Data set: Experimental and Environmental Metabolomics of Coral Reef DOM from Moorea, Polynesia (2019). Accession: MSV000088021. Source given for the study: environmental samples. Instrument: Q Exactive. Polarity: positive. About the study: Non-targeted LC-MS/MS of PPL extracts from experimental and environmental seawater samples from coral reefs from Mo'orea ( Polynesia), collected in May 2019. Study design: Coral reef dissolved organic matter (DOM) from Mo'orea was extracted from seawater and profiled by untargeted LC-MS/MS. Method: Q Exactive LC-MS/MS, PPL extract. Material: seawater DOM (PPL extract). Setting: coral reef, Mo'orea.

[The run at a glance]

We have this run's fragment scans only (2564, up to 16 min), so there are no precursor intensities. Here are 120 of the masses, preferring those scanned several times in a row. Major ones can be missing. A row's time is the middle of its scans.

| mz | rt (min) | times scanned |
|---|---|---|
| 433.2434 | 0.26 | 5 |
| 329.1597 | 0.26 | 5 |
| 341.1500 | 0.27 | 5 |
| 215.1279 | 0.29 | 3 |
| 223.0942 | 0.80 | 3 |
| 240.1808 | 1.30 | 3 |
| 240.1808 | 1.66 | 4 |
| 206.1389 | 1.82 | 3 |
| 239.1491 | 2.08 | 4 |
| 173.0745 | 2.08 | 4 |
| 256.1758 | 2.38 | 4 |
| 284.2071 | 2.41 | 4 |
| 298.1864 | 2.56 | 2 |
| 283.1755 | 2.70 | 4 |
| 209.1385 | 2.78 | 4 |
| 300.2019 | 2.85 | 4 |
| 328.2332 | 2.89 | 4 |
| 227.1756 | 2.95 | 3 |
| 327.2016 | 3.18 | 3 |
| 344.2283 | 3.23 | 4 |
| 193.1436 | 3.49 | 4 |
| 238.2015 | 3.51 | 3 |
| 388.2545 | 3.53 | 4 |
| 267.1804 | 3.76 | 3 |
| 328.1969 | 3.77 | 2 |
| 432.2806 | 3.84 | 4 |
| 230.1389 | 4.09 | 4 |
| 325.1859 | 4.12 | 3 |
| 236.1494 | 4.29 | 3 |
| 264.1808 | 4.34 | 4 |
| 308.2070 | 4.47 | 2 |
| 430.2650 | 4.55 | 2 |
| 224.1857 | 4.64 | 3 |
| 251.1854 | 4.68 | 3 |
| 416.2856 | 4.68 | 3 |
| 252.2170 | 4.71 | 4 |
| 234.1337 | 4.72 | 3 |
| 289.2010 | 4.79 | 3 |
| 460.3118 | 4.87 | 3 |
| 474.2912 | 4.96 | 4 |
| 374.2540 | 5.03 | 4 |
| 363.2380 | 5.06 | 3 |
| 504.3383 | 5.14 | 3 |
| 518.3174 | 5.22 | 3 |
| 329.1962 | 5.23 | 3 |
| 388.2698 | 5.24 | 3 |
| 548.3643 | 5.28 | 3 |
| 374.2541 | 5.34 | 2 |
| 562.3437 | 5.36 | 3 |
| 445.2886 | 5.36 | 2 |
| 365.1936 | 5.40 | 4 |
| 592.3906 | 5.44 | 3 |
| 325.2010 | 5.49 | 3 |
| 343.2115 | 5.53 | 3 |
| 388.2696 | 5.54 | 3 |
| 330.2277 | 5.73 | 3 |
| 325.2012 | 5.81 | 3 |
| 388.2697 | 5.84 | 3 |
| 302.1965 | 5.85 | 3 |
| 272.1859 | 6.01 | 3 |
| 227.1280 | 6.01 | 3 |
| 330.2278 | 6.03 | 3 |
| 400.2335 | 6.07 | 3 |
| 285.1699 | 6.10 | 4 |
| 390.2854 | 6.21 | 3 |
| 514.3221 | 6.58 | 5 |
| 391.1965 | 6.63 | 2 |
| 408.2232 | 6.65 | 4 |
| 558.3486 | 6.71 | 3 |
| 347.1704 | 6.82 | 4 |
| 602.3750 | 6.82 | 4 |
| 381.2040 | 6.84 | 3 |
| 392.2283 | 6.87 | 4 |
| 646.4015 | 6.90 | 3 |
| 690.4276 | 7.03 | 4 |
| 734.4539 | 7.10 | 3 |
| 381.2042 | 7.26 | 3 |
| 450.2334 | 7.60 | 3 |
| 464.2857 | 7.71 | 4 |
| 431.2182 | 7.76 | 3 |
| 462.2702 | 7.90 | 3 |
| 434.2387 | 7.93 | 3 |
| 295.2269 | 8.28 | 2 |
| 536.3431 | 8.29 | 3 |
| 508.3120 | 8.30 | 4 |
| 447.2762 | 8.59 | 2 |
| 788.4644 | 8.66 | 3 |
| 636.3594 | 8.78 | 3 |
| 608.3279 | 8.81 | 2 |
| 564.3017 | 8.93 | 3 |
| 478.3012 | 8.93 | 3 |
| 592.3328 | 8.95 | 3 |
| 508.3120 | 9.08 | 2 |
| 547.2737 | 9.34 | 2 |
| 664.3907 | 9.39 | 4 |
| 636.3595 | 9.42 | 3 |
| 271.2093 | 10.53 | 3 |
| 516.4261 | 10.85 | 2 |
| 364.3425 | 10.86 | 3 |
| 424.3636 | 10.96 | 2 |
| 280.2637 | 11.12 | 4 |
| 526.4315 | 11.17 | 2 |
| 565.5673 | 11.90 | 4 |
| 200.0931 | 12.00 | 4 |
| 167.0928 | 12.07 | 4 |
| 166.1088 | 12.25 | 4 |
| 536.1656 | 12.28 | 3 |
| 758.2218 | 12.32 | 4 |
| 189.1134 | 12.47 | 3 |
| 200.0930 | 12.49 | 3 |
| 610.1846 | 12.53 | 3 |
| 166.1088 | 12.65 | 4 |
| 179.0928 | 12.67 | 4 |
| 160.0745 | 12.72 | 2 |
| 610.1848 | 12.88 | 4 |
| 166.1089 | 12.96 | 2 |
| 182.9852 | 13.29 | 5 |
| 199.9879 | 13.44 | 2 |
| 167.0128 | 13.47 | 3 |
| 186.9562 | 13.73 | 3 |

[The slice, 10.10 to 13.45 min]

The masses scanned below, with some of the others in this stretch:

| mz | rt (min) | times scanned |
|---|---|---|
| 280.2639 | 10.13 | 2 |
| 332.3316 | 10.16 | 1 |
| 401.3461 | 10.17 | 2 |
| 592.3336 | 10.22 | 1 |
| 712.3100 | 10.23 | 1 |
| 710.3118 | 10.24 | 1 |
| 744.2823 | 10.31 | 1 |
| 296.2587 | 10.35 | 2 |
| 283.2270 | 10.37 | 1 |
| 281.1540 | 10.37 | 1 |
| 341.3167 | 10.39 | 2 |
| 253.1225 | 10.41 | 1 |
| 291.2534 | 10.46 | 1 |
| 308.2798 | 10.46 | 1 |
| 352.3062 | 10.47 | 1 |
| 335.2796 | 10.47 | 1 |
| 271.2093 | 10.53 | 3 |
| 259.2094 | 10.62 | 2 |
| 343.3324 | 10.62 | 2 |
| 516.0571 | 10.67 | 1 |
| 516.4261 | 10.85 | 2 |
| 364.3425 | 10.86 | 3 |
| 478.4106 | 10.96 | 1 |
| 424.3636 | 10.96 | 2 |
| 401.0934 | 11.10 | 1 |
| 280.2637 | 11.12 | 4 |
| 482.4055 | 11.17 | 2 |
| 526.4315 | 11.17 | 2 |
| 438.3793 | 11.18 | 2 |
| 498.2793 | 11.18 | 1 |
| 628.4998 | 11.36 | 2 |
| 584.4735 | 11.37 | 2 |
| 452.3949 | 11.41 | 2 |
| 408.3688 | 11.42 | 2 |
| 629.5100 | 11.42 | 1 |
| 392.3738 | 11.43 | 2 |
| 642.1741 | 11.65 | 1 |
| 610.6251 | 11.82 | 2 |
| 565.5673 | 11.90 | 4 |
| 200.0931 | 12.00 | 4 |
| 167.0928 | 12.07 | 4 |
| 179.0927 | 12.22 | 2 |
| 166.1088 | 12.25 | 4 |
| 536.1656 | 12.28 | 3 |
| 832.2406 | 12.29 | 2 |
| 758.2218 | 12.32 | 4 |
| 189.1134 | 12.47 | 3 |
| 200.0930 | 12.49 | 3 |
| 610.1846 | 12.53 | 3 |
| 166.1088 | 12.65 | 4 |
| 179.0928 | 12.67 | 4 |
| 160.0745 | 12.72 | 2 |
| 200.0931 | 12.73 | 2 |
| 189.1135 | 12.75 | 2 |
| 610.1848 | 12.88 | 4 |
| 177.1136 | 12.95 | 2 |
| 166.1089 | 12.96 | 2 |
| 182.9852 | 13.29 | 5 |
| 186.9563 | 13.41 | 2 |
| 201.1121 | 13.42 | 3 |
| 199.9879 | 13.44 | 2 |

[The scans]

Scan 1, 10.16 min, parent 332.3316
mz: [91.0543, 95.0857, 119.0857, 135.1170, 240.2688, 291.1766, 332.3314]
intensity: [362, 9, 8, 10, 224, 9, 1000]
Ion formula C23H42N+; adduct and structure open.
Assigned peaks: 91.0543 C7H7+; 240.2688 C16H34N+; 332.3314 precursor

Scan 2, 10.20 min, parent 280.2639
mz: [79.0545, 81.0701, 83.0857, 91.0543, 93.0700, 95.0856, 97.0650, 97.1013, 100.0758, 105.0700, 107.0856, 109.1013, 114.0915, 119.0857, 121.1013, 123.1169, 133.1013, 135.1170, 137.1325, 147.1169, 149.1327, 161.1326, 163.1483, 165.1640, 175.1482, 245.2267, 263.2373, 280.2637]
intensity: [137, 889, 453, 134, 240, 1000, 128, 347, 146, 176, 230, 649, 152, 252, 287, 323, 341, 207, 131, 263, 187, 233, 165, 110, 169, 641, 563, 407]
Ion formula C18H34NO+; adduct and structure open.
Assigned peaks: 79.0545 C6H7+; 81.0701 C6H9+; 83.0857 C6H11+; 91.0543 C7H7+; 93.0700 C7H9+; 95.0856 C7H11+; 97.0650 C6H9O+; 97.1013 C7H13+; 100.0758 C5H10NO+; 105.0700 C8H9+; 107.0856 C8H11+; 109.1013 C8H13+; 114.0915 C6H12NO+; 119.0857 C9H11+; 121.1013 C9H13+; 123.1169 C9H15+; 133.1013 C10H13+; 135.1170 C10H15+; 137.1325 C10H17+; 147.1169 C11H15+; 149.1327 C11H17+; 163.1483 C12H19+; 165.1640 C12H21+; 245.2267 C18H29+; 263.2373 C18H31O+; 280.2637 precursor

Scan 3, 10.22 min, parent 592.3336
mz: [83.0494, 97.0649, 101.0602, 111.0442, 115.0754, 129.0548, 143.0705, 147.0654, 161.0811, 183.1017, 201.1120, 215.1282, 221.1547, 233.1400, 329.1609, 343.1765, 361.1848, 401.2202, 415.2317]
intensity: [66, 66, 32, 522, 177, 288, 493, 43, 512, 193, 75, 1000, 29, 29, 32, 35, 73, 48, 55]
Ion C28H50NO12+, likely [M+NH4]+ of C28H46O12; structure open.
Assigned peaks: 83.0494 C5H7O+; 97.0649 C6H9O+; 111.0442 C6H7O2+; 115.0754 C6H11O2+; 143.0705 C7H11O3+; 147.0654 C6H11O4+; 161.0811 C7H13O4+; 183.1017 C10H15O3+; 201.1120 C10H17O4+; 215.1282 C11H19O4+; 361.1848 C17H29O8+; 415.2317 C21H35O8+

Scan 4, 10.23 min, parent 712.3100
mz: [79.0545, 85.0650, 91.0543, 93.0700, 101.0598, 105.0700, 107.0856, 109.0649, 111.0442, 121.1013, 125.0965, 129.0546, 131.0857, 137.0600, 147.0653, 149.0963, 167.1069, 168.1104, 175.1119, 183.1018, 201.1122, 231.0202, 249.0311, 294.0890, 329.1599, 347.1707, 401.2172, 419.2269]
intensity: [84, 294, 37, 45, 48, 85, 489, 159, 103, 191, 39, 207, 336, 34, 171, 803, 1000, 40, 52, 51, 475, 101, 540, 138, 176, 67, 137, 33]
Tentative formulas, best first: C34H51NO13P+, score 0.14. Low-mass fragments fit 149.0963 C10H13O+, 147.0653 C6H11O4+, 131.0857 C10H11+, 121.1013 C9H13+, 111.0442 C6H7O2+, 109.0649 C7H9O+, 107.0856 C8H11+, 105.0700 C8H9+, 85.0650 C5H9O+, 79.0545 C6H7+.

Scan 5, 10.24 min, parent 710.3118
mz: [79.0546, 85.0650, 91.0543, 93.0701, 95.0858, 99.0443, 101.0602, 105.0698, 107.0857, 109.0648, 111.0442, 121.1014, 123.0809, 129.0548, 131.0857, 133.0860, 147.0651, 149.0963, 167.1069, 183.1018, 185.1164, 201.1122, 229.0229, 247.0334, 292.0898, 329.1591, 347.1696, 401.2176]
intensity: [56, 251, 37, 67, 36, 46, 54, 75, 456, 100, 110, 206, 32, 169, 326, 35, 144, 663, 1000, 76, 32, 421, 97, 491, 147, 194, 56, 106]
Low-mass fragments fit 149.0963 C10H13O+, 131.0857 C10H11+, 121.1014 C9H13+, 111.0442 C6H7O2+, 109.0648 C7H9O+, 107.0857 C8H11+, 105.0698 C8H9+, 101.0602 C5H9O2+, 93.0701 C7H9+, 85.0650 C5H9O+, 79.0546 C6H7+.

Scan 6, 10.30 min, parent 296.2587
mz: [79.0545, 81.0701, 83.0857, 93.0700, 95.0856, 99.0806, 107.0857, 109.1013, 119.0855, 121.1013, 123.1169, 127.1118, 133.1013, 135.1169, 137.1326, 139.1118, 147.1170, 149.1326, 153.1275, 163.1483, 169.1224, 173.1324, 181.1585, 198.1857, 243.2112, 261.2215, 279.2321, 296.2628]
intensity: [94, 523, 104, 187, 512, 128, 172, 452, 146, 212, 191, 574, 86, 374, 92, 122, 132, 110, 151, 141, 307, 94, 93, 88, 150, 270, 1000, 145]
Ion formula C18H34NO2+; adduct and structure open. Class: Fatty Acyls.
Assigned peaks: 79.0545 C6H7+; 81.0701 C6H9+; 83.0857 C6H11+; 93.0700 C7H9+; 95.0856 C7H11+; 99.0806 C6H11O+; 107.0857 C8H11+; 109.1013 C8H13+; 119.0855 C9H11+; 121.1013 C9H13+; 123.1169 C9H15+; 127.1118 C8H15O+; 133.1013 C10H13+; 135.1169 C10H15+; 137.1326 C10H17+; 139.1118 C9H15O+; 147.1170 C11H15+; 149.1326 C11H17+; 153.1275 C10H17O+; 163.1483 C12H19+; 169.1224 C10H17O2+; 181.1585 C12H21O+; 198.1857 C12H24NO+; 243.2112 C18H27+; 261.2215 C18H29O+; 279.2321 C18H31O2+

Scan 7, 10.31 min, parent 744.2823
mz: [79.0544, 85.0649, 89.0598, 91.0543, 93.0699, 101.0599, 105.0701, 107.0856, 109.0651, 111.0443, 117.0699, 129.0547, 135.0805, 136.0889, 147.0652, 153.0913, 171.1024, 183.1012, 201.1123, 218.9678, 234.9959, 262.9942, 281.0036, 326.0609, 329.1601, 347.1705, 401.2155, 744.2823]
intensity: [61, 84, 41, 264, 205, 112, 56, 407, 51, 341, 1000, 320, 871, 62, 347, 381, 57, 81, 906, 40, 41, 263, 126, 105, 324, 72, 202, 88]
Tentative formulas, best first: C32H46N3O17+, score 0.08. Low-mass fragments fit 171.1024 C9H15O3+, 153.0913 C9H13O2+, 147.0652 C6H11O4+, 135.0805 C9H11O+, 117.0699 C9H9+, 111.0443 C6H7O2+, 109.0651 C7H9O+, 107.0856 C8H11+, 105.0701 C8H9+, 101.0599 C5H9O2+, 93.0699 C7H9+, 91.0543 C7H7+, 85.0649 C5H9O+, 79.0544 C6H7+. Commonly read as 91.0543 (benzyl or tropylium), though other structures fit.

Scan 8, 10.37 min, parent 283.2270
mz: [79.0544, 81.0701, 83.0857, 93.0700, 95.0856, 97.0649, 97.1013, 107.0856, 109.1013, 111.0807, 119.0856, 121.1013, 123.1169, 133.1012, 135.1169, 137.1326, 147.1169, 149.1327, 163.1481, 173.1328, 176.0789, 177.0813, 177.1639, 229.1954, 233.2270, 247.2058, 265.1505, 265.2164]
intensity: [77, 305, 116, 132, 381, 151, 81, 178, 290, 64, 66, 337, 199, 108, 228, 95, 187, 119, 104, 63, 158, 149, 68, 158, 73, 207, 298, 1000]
Level 3: related to FA 18:2;O, with -CH2 (-14.0157 Da). 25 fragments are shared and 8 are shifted. Ion C17H31O3+, neutral C17H30O3. Treat the relationship as a lead only.
Assigned peaks: 79.0544 C6H7+; 81.0701 C6H9+; 83.0857 C6H11+; 93.0700 C7H9+; 95.0856 C7H11+; 97.0649 C6H9O+; 97.1013 C7H13+; 107.0856 C8H11+; 109.1013 C8H13+; 111.0807 C7H11O+; 119.0856 C9H11+; 121.1013 C9H13+; 123.1169 C9H15+; 133.1012 C10H13+; 135.1169 C10H15+; 137.1326 C10H17+; 147.1169 C11H15+; 149.1327 C11H17+; 163.1481 C12H19+; 177.1639 C13H21+; 229.1954 C17H25+; 247.2058 C17H27O+; 265.2164 C17H29O2+

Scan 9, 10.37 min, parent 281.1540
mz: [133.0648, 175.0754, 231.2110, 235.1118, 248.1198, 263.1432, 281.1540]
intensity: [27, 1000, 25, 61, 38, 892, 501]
Ion formula C19H21O2+; adduct and structure open.
Assigned peaks: 175.0754 C11H11O2+; 235.1118 C17H15O+; 263.1432 C19H19O+; 281.1540 precursor

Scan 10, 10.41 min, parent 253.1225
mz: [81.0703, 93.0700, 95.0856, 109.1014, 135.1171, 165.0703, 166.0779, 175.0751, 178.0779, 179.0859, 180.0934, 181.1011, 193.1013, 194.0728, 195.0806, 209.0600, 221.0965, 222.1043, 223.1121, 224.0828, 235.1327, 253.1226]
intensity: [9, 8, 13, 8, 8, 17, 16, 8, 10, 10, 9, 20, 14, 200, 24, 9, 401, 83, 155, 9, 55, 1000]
Ion formula C17H17O2+; adduct and structure open.
Assigned peaks: 165.0703 C13H9+; 181.1011 C14H13+; 194.0728 C14H10O+•; 195.0806 C14H11O+; 221.0965 C16H13O+; 222.1043 C16H14O+•; 223.1121 C16H15O+; 253.1226 precursor

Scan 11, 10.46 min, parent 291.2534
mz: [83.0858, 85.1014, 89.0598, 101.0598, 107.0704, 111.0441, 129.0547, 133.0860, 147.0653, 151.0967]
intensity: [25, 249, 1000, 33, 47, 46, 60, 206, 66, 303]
Ion formula C16H35O4+; adduct and structure open.
Assigned peaks: 85.1014 C6H13+; 107.0704 C4H11O3+; 151.0967 C6H15O4+

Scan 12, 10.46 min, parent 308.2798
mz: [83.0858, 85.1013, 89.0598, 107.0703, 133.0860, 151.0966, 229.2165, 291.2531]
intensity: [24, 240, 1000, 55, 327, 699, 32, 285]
Tentatively 2-[2-(2-decoxyethoxy)ethoxy]ethanol, CCCCCCCCCCOCCOCCOCCO or a related isomer (C16H34O4, [M+NH4]+).
Assigned peaks: 85.1013 C6H13+; 107.0703 C4H11O3+; 151.0966 C6H15O4+; 291.2531 C16H35O4+

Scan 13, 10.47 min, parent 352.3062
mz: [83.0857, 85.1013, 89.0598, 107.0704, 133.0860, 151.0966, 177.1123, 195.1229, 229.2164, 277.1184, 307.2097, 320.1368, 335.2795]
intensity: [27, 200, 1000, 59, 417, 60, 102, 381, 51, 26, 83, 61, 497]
Ion C18H42NO5+, likely [M+NH4]+ of C18H38O5; structure open.
Structure candidates for C18H38O5 [M+NH4]+, most likely first: 2-[2-[2-(2-decoxyethoxy)ethoxy]ethoxy]ethanol, CCCCCCCCCCOCCOCCOCCOCCO, p=37%; 2-[2-[2-[2-(8-methylnonoxy)ethoxy]ethoxy]ethoxy]ethanol, CC(C)CCCCCCCOCCOCCOCCOCCO, p=5%; not listed, p=58%
Assigned peaks: 85.1013 C6H13+; 107.0704 C4H11O3+; 151.0966 C6H15O4+; 195.1229 C8H19O5+; 335.2795 C18H39O5+

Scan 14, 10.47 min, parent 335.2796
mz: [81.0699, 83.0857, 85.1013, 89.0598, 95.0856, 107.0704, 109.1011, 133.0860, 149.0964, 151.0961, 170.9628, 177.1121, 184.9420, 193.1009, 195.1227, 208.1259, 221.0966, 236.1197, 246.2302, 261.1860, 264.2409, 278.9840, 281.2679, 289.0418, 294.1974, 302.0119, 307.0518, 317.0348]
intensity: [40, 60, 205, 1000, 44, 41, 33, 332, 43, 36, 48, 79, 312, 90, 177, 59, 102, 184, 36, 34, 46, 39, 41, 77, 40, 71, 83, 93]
Elutes with scan 13, and together they fit one molecule, C18H38O5, as [M+NH4]+ there and [M+H]+ here. Tentatively 2-[2-[2-(2-decoxyethoxy)ethoxy]ethoxy]ethanol, CCCCCCCCCCOCCOCCOCCOCCO or a related isomer (C18H38O5, [M+H]+). Class: Organooxygen compounds.
Structure candidates for C18H38O5 [M+H]+, most likely first: 2-[2-[2-(2-decoxyethoxy)ethoxy]ethoxy]ethanol, CCCCCCCCCCOCCOCCOCCOCCO, p=32%; not listed, p=68%
Assigned peaks: 81.0699 C6H9+; 83.0857 C6H11+; 85.1013 C6H13+; 95.0856 C7H11+; 107.0704 C4H11O3+; 149.0964 C10H13O+; 195.1227 C8H19O5+

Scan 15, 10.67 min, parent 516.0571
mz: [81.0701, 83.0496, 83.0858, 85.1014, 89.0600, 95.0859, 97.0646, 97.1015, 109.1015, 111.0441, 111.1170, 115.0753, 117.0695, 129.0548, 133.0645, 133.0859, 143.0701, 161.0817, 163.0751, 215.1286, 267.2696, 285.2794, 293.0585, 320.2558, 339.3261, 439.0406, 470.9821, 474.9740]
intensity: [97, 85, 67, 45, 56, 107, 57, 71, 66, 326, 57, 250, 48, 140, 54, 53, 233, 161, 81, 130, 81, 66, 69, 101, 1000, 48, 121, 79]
Low-mass fragments fit 143.0701 C7H11O3+, 133.0859 C6H13O3+, 115.0753 C6H11O2+, 111.1170 C8H15+, 111.0441 C6H7O2+, 109.1015 C8H13+, 97.1015 C7H13+, 97.0646 C6H9O+, 95.0859 C7H11+, 89.0600 C4H9O2+, 83.0858 C6H11+, 83.0496 C5H7O+, 81.0701 C6H9+.

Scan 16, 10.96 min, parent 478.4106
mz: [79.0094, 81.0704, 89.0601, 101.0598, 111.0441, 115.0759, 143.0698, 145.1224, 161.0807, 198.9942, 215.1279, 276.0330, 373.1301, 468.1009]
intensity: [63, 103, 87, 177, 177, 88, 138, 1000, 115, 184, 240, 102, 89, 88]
Best ion formula, uncertain: C26H56NO6+. This ion alone may not settle the call.
Assigned peaks: 81.0704 C6H9+; 101.0598 C5H9O2+; 111.0441 C6H7O2+; 115.0759 C6H11O2+; 143.0698 C7H11O3+; 145.1224 C8H17O2+; 161.0807 C7H13O4+; 215.1279 C11H19O4+

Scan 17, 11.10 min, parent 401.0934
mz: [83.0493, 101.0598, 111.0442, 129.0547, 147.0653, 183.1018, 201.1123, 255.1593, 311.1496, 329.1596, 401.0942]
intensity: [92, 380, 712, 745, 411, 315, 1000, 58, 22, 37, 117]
Tentative formulas, best first: C13H21O14+, score 0.88. Assuming C13H21O14+: fragments: 201.1123 C10H17O4+, 183.1018 C10H15O3+, 147.0653 C6H11O4+, 111.0442 C6H7O2+, 101.0598 C5H9O2+, 83.0493 C5H7O+.

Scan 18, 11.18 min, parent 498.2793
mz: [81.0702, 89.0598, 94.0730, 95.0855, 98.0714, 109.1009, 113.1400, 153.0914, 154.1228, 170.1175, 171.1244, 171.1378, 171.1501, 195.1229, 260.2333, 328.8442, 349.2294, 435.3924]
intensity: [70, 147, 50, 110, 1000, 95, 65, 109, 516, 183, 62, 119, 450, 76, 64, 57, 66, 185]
Low-mass fragments fit 171.1378 C10H19O2+, 171.1244 C7H15N4O+, 170.1175 C9H16NO2+, 154.1228 C9H16NO+, 153.0914 C9H13O2+, 109.1009 C8H13+, 98.0714 C4H8N3+, 95.0855 C7H11+, 89.0598 C4H9O2+, 81.0702 C6H9+.

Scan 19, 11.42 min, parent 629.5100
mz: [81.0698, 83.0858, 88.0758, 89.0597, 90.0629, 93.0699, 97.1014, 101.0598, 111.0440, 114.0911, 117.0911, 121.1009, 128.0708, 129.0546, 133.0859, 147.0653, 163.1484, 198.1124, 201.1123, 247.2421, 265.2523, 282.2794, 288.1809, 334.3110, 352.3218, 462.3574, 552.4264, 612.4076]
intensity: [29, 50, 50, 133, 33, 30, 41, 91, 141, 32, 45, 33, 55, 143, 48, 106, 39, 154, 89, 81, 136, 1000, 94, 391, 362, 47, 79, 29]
Tentative formulas, best first: C35H69N2O7+, score 0.77. Assuming C35H69N2O7+: assigned ions: 552.4264 C32H58NO6+, 352.3218 C22H42NO2+, 334.3110 C22H40NO+, 288.1809 C14H26NO5+, 282.2794 C18H36NO+, 265.2523 C18H33O+, 247.2421 C18H31+, 201.1123 C10H17O4+, 198.1124 C10H16NO3+, 147.0653 C6H11O4+, 128.0708 C6H10NO2+, 117.0911 C6H13O2+, 111.0440 C6H7O2+, 101.0598 C5H9O2+, 97.1014 C7H13+, 88.0758 C4H10NO+, 83.0858 C6H11+.

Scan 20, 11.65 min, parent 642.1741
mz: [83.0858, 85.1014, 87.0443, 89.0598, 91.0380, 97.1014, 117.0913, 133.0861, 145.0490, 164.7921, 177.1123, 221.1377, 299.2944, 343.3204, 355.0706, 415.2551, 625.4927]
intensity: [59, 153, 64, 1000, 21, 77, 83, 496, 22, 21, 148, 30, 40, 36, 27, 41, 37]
Low-mass fragments fit 133.0861 C6H13O3+, 117.0913 C6H13O2+, 97.1014 C7H13+, 89.0598 C4H9O2+, 87.0443 C4H7O2+, 85.1014 C6H13+, 83.0858 C6H11+. Commonly read as 133.0861 (polyethylene glycol unit), 89.0598 (polyethylene glycol unit), though other structures fit.

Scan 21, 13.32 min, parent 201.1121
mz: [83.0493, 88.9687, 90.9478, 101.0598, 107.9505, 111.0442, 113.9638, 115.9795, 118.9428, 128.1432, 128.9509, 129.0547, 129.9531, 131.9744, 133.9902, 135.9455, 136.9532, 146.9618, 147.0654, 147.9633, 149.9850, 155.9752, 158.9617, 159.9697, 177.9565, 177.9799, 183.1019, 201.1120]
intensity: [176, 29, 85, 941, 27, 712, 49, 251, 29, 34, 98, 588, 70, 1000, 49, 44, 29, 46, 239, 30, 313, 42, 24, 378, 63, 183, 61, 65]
Ion formula C10H17O4+; adduct and structure open. Possibly formed in the source.
Assigned peaks: 83.0493 C5H7O+; 101.0598 C5H9O2+; 111.0442 C6H7O2+; 147.0654 C6H11O4+; 183.1019 C10H15O3+; 201.1120 precursor

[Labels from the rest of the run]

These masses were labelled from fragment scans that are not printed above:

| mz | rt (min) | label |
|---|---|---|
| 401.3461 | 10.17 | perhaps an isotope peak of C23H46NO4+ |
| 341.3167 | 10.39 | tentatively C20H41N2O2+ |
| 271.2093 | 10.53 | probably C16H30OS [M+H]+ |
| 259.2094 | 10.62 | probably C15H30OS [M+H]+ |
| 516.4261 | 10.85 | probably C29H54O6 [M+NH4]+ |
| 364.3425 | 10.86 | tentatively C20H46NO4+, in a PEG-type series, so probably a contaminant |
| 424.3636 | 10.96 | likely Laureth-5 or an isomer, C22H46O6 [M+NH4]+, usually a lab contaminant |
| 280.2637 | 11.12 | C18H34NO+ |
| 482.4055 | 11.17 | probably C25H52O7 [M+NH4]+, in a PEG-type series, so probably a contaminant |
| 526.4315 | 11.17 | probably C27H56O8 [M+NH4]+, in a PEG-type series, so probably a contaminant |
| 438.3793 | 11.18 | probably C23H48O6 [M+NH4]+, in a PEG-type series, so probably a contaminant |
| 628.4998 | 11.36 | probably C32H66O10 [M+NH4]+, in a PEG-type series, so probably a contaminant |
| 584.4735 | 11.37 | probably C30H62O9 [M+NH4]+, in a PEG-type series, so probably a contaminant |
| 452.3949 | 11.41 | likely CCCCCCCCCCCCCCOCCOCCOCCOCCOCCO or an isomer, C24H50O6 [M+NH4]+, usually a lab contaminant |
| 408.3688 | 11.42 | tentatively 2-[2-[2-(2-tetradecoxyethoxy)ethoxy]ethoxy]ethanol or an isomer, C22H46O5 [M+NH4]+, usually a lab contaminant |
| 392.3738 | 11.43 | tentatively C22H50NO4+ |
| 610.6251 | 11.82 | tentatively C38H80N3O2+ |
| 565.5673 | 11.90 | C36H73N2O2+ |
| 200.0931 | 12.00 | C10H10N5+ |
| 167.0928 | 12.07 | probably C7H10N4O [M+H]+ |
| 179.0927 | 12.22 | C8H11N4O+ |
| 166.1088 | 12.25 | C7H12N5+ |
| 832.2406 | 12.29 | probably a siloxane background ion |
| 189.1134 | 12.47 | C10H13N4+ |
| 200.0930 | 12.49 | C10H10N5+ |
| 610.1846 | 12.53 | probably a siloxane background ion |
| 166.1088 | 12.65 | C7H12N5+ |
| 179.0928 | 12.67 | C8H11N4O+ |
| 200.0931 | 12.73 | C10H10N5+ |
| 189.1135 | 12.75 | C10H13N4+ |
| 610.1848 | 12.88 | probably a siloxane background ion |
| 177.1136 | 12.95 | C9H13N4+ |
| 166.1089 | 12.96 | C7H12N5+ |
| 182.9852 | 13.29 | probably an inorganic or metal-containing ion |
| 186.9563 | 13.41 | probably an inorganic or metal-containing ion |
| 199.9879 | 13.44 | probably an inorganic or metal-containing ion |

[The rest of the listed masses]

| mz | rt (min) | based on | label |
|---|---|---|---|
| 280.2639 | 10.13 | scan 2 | C18H34NO+ |
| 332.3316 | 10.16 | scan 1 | C23H42N+ |
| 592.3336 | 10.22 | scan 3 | probably C28H46O12 [M+NH4]+ |
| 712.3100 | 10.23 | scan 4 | unassigned |
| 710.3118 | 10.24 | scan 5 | unassigned |
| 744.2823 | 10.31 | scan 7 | unassigned |
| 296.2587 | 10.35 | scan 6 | C18H34NO2+ |
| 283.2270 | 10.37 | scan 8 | C17H31O3+ |
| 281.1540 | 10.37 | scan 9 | C19H21O2+ |
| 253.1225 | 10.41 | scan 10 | C17H17O2+ |
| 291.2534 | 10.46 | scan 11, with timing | probably [M+H]+ of the molecule that gives 308.2798 (tentatively 2-[2-(2-decoxyethoxy)ethoxy]ethanol or an isomer), usually a lab contaminant |
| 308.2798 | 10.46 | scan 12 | tentatively 2-[2-(2-decoxyethoxy)ethoxy]ethanol or an isomer, C16H34O4 [M+NH4]+, usually a lab contaminant |
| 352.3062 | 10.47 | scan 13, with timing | probably [M+NH4]+ of the molecule that gives 335.2796 (C18H38O5), usually a lab contaminant |
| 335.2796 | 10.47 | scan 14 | tentatively 2-[2-[2-(2-decoxyethoxy)ethoxy]ethoxy]ethanol or an isomer, C18H38O5 [M+H]+, usually a lab contaminant |
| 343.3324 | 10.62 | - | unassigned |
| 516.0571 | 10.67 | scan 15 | unassigned |
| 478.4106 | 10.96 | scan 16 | tentatively C26H56NO6+ |
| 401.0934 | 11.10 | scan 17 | unassigned |
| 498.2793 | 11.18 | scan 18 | unassigned |
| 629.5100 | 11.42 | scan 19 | unassigned |
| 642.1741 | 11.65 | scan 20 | unassigned |
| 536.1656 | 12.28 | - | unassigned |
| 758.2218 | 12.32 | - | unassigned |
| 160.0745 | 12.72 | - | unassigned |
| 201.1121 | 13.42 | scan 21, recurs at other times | C10H17O4+ (perhaps background, or a peak's tail) |

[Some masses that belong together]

- At 10.46 min, 2 masses probably come from one molecule, tentatively 2-[2-(2-decoxyethoxy)ethoxy]ethanol or an isomer (C16H34O4), usually a lab contaminant: 308.2798 [M+NH4]+ and 291.2534 [M+H]+.
- At 10.47 min, 2 masses probably come from one molecule, tentatively 2-[2-[2-(2-decoxyethoxy)ethoxy]ethoxy]ethanol or an isomer (C18H38O5), usually a lab contaminant: 335.2796 [M+H]+ and 352.3062 [M+NH4]+.